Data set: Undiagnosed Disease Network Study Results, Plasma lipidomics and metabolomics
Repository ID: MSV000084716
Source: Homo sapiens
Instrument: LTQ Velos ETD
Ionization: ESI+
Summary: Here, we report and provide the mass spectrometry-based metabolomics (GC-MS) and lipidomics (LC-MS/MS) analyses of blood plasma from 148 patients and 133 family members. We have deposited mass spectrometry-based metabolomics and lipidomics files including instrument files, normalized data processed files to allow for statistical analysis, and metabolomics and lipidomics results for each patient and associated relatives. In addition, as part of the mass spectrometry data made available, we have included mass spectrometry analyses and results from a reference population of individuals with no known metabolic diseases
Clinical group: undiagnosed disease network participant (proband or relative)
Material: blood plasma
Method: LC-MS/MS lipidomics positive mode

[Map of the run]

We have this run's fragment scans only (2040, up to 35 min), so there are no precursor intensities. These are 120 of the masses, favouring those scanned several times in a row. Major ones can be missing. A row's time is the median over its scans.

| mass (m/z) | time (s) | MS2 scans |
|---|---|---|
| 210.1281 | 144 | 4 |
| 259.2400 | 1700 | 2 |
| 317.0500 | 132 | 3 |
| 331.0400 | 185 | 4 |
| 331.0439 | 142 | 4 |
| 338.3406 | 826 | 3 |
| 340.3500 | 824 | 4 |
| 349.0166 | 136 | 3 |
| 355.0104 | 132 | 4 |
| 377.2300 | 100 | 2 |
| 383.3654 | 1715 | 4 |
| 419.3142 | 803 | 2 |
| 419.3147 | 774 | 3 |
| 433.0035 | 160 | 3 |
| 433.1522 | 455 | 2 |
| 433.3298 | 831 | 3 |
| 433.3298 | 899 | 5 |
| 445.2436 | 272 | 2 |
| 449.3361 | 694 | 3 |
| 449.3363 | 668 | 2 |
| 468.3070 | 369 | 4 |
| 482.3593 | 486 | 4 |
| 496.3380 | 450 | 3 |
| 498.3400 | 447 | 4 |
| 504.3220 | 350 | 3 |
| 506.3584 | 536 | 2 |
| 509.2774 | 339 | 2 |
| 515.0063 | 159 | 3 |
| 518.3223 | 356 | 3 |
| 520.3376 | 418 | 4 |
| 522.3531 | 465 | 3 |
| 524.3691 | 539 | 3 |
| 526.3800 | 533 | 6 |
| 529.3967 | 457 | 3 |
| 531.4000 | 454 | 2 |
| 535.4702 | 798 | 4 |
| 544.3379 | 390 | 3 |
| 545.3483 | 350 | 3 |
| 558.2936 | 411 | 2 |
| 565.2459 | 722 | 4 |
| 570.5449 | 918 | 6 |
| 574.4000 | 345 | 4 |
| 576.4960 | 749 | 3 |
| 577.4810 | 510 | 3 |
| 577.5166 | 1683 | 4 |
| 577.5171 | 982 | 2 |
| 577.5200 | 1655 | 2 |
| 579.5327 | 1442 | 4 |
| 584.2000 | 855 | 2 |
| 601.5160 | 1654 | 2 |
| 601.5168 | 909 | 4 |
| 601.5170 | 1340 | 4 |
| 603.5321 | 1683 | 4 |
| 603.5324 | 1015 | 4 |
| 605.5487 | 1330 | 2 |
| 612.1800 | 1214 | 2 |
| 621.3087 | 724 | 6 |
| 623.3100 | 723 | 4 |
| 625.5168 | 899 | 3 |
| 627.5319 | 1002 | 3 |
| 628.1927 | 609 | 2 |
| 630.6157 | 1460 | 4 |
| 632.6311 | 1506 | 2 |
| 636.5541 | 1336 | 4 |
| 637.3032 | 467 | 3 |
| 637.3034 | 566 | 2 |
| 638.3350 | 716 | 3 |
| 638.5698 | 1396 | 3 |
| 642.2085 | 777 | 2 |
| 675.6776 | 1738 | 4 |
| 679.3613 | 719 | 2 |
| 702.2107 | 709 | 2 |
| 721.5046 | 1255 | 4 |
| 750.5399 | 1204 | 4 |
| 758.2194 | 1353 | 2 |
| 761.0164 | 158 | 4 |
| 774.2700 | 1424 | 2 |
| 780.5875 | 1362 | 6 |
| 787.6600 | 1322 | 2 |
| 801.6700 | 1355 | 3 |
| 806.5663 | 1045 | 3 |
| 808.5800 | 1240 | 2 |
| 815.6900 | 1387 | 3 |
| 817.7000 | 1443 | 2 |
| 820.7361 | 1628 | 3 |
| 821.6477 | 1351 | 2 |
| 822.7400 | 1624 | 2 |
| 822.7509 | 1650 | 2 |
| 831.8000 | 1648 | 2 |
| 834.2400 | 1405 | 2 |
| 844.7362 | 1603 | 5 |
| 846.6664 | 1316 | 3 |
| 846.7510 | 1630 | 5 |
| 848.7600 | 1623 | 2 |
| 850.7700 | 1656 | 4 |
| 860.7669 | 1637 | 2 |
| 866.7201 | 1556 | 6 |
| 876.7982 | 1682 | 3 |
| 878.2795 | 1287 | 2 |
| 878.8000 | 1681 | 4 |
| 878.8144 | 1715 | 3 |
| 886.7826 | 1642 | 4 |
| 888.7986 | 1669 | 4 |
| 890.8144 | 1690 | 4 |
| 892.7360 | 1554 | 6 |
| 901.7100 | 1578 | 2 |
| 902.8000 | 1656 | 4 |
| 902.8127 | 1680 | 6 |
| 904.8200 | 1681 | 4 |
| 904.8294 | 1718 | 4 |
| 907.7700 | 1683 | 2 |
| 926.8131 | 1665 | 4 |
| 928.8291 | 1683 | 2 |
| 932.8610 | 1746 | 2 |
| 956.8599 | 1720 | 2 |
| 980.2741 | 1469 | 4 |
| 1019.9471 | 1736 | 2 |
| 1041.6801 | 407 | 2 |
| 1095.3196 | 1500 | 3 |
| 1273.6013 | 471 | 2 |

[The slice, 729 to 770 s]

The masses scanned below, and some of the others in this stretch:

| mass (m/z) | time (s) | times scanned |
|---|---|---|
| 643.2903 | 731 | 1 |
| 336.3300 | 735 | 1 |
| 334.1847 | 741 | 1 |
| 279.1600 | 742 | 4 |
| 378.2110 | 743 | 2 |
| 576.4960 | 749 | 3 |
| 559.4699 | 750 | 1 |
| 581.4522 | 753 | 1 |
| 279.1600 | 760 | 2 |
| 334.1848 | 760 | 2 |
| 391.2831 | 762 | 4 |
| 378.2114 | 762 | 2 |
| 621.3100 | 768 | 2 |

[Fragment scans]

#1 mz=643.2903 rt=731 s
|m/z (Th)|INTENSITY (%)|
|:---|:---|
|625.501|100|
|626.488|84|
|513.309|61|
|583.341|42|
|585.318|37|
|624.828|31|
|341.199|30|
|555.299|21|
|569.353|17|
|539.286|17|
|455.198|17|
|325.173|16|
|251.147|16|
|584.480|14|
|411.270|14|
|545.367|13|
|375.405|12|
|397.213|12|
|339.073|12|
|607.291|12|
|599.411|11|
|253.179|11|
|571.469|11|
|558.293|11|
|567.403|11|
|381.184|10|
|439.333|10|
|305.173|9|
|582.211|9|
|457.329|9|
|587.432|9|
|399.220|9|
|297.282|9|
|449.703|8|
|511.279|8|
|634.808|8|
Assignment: Ion formula C33H50NaO7P2+; adduct and structure open. This ion alone may not settle the call.

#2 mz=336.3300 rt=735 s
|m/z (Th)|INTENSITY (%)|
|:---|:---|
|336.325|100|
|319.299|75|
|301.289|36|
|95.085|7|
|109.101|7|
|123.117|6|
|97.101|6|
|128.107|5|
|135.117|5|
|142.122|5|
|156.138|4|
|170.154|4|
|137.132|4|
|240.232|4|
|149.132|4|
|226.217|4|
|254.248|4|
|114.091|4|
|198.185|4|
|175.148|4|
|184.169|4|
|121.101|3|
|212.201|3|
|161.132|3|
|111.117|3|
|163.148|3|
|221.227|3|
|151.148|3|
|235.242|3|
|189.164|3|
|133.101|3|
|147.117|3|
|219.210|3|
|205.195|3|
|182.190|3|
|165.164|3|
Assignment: By mass alone: 135.117 C10H15+, 128.107 C7H14NO+, 123.117 C9H15+, 109.101 C8H13+, 97.101 C7H13+, 95.085 C7H11+.

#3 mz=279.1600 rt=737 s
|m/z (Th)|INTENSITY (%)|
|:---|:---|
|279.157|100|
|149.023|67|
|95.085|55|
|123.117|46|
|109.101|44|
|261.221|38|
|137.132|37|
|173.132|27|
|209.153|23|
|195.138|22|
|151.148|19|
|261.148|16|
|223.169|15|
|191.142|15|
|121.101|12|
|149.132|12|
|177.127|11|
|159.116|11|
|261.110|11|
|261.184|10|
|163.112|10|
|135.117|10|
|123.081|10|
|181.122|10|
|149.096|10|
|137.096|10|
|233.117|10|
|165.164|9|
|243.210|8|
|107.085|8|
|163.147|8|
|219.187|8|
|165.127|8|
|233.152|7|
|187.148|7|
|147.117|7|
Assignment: By mass alone: 173.132 C13H17+, 165.164 C12H21+, 163.147 C12H19+, 163.112 C11H15O+, 159.116 C12H15+, 151.148 C11H19+, 149.132 C11H17+, 149.096 C10H13O+, 147.117 C11H15+, 137.132 C10H17+, 137.096 C9H13O+, 135.117 C10H15+, 123.117 C9H15+, 123.081 C8H11O+, 121.101 C9H13+, 109.101 C8H13+, 107.085 C8H11+, 95.085 C7H11+.

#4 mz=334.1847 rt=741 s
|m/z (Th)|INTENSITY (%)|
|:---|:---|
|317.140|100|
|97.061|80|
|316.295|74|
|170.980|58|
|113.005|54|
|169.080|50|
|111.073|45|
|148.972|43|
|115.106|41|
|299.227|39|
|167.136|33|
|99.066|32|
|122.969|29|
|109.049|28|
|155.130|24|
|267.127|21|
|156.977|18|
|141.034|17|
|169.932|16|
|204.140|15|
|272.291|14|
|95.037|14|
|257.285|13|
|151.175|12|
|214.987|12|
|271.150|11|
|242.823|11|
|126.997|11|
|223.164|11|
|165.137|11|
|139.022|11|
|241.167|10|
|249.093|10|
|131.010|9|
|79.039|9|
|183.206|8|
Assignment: Ion formula C15H28NO7+; adduct and structure open. A better scan would help confirm this. Much of the strong signal is not assigned to this ion.

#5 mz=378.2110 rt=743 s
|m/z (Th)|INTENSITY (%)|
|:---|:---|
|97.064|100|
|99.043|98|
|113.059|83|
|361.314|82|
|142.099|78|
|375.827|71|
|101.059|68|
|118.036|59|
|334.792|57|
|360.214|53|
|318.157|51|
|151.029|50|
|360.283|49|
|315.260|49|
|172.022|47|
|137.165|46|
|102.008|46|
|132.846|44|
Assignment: Best ion formula, uncertain: C17H32NO8+. A better scan would help confirm this.

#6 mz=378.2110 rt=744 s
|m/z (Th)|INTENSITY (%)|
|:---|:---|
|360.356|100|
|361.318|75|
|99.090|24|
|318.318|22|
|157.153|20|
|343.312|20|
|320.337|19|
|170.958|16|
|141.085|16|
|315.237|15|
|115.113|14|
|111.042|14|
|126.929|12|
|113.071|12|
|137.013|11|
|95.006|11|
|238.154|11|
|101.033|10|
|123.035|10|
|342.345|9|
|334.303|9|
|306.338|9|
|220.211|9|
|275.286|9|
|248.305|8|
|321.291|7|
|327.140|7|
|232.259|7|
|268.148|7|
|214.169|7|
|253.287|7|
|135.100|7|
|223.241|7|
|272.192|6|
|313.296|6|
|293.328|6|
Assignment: Best ion formula, uncertain: C17H32NO8+. A better scan would help confirm this. Much of the strong signal is not assigned to this ion.

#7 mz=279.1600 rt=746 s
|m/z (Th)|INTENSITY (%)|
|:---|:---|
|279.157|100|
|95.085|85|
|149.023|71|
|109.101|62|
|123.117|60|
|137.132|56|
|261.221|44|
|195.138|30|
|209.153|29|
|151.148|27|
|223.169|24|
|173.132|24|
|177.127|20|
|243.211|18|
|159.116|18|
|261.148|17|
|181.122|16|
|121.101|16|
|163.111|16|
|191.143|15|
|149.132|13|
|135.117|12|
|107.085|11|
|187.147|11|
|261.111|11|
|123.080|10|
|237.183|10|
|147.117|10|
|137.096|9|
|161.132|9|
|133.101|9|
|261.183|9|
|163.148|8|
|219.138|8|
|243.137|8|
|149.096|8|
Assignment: By mass alone: 173.132 C13H17+, 163.148 C12H19+, 163.111 C11H15O+, 161.132 C12H17+, 159.116 C12H15+, 151.148 C11H19+, 149.132 C11H17+, 149.096 C10H13O+, 147.117 C11H15+, 137.132 C10H17+, 137.096 C9H13O+, 135.117 C10H15+, 133.101 C10H13+, 123.117 C9H15+, 123.080 C8H11O+, 121.101 C9H13+, 109.101 C8H13+, 107.085 C8H11+, 95.085 C7H11+.

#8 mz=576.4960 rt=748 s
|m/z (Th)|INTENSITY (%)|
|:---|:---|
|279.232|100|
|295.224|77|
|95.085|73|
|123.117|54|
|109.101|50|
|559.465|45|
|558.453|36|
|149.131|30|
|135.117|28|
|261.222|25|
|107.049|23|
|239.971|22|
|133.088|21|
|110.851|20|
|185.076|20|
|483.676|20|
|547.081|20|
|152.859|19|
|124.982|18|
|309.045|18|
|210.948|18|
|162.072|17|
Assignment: Best ion formula, uncertain: C36H66NO4+.

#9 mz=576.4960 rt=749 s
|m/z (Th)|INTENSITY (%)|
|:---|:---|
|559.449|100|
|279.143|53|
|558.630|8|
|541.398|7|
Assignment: Best ion formula, uncertain: C36H66NO4+. A better scan would help confirm this. Much of the strong signal is not assigned to this ion.

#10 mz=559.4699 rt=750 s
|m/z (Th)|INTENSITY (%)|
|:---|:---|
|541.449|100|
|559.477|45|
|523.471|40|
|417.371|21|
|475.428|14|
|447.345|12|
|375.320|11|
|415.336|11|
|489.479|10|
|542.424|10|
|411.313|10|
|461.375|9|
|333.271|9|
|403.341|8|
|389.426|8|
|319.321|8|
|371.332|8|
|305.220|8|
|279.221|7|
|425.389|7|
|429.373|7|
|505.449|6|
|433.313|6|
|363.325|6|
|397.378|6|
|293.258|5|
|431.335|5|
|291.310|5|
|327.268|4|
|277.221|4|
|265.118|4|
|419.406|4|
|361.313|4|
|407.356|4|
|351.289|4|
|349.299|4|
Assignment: Best ion formula, uncertain: C36H63O4+. A better scan would help confirm this.

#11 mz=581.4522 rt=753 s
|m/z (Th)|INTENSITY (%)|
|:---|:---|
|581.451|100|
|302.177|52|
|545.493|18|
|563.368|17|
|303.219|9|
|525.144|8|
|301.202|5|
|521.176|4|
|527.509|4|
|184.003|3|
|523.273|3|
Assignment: Best ion formula, uncertain: C36H62NaO4+. This ion alone may not settle the call.

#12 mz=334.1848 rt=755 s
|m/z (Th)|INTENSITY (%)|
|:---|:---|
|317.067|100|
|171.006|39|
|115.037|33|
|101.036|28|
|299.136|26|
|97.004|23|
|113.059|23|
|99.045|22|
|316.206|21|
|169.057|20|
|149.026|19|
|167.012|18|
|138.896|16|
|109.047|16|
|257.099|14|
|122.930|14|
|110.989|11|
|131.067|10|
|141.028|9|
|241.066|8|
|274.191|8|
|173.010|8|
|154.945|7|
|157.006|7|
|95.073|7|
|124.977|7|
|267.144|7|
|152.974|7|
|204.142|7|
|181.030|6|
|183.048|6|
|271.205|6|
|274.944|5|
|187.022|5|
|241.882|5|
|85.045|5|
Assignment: Ion formula C15H28NO7+; adduct and structure open. A better scan would help confirm this. Much of the strong signal is not assigned to this ion.

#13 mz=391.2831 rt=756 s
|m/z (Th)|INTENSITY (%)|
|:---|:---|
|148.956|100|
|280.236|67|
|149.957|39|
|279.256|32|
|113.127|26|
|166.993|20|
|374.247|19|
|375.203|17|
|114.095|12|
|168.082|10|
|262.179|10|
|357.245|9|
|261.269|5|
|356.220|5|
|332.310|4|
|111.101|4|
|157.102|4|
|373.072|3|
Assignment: Ion formula C24H39O4+; adduct and structure open. A better scan would help confirm this. Much of the strong signal is not assigned to this ion.

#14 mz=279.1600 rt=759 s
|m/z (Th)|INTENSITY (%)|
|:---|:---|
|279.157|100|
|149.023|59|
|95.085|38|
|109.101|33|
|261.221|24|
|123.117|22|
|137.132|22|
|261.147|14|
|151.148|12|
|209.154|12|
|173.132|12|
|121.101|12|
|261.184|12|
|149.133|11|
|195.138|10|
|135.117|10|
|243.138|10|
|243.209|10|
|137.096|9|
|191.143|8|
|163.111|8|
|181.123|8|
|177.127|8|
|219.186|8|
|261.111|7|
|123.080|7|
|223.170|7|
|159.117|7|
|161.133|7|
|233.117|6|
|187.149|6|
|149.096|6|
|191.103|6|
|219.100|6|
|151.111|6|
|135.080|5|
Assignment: By mass alone: 173.132 C13H17+, 163.111 C11H15O+, 159.117 C12H15+, 151.148 C11H19+, 151.111 C10H15O+, 149.096 C10H13O+, 137.132 C10H17+, 137.096 C9H13O+, 135.117 C10H15+, 135.080 C9H11O+, 123.117 C9H15+, 123.080 C8H11O+, 121.101 C9H13+, 109.101 C8H13+, 95.085 C7H11+.

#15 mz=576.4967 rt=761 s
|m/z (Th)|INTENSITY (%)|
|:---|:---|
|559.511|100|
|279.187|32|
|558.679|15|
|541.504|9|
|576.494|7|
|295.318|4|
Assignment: Best ion formula, uncertain: C36H66NO4+. A better scan would help confirm this. Much of the strong signal is not assigned to this ion.

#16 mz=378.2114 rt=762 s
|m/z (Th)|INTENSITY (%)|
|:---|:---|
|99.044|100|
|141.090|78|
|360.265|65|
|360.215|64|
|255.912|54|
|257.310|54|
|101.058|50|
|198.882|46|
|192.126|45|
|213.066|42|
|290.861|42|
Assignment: Best ion formula, uncertain: C17H32NO8+. A better scan would help confirm this.

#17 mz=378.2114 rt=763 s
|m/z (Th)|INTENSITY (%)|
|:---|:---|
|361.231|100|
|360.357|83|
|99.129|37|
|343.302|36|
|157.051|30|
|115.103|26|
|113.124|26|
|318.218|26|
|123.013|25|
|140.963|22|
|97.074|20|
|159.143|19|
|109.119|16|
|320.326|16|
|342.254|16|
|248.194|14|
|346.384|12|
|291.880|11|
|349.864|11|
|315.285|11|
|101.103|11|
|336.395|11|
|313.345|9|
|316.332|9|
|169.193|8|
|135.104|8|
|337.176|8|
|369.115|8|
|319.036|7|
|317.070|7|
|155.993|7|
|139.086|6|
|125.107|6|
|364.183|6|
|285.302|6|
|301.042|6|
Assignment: Best ion formula, uncertain: C17H32NO8+. A better scan would help confirm this. Much of the strong signal is not assigned to this ion.

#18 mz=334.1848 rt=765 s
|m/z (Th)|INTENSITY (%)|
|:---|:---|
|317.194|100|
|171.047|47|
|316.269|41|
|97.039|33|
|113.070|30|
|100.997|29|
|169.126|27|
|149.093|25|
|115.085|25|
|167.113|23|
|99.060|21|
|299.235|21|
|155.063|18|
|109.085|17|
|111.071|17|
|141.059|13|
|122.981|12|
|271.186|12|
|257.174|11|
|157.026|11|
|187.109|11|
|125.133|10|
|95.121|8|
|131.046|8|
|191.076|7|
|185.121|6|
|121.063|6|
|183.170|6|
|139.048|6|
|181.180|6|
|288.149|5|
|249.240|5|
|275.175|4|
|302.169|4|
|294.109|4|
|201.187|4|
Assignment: By mass alone: 113.070 C5H9N2O+, 97.039 C4H5N2O+.

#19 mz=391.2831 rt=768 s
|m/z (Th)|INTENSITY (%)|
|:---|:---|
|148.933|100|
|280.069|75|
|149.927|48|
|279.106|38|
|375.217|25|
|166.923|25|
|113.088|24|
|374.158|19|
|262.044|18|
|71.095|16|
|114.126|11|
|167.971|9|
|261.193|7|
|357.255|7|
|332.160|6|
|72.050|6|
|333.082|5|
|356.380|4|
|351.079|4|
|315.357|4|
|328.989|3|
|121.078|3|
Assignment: Best ion formula, uncertain: C24H39O4+. A better scan would help confirm this. Much of the strong signal is not assigned to this ion.

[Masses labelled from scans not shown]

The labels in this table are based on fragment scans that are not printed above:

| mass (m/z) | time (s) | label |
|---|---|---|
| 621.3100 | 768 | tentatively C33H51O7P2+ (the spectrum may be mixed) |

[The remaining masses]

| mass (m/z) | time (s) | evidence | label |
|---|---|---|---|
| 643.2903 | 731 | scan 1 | probably C33H50NaO7P2+ |
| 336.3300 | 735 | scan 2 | no label |
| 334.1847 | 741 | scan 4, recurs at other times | probably C15H28NO7+ (the spectrum may be mixed) (perhaps background, or a peak's tail) |
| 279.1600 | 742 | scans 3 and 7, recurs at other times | no label (perhaps background, or a peak's tail) |
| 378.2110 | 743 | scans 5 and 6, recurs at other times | tentatively C17H32NO8+ (perhaps background, or a peak's tail) |
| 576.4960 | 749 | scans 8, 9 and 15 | tentatively C36H66NO4+ |
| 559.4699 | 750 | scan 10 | tentatively C36H63O4+ |
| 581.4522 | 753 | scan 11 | tentatively C36H62NaO4+ |
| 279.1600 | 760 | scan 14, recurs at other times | no label (perhaps background, or a peak's tail) |
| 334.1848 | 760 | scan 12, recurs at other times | probably C15H28NO7+ (the spectrum may be mixed) (perhaps background, or a peak's tail) |
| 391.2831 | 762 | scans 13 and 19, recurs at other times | probably C24H39O4+ (the spectrum may be mixed) (perhaps background, or a peak's tail) |
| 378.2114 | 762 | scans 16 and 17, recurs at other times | tentatively C17H32NO8+ (perhaps background, or a peak's tail) |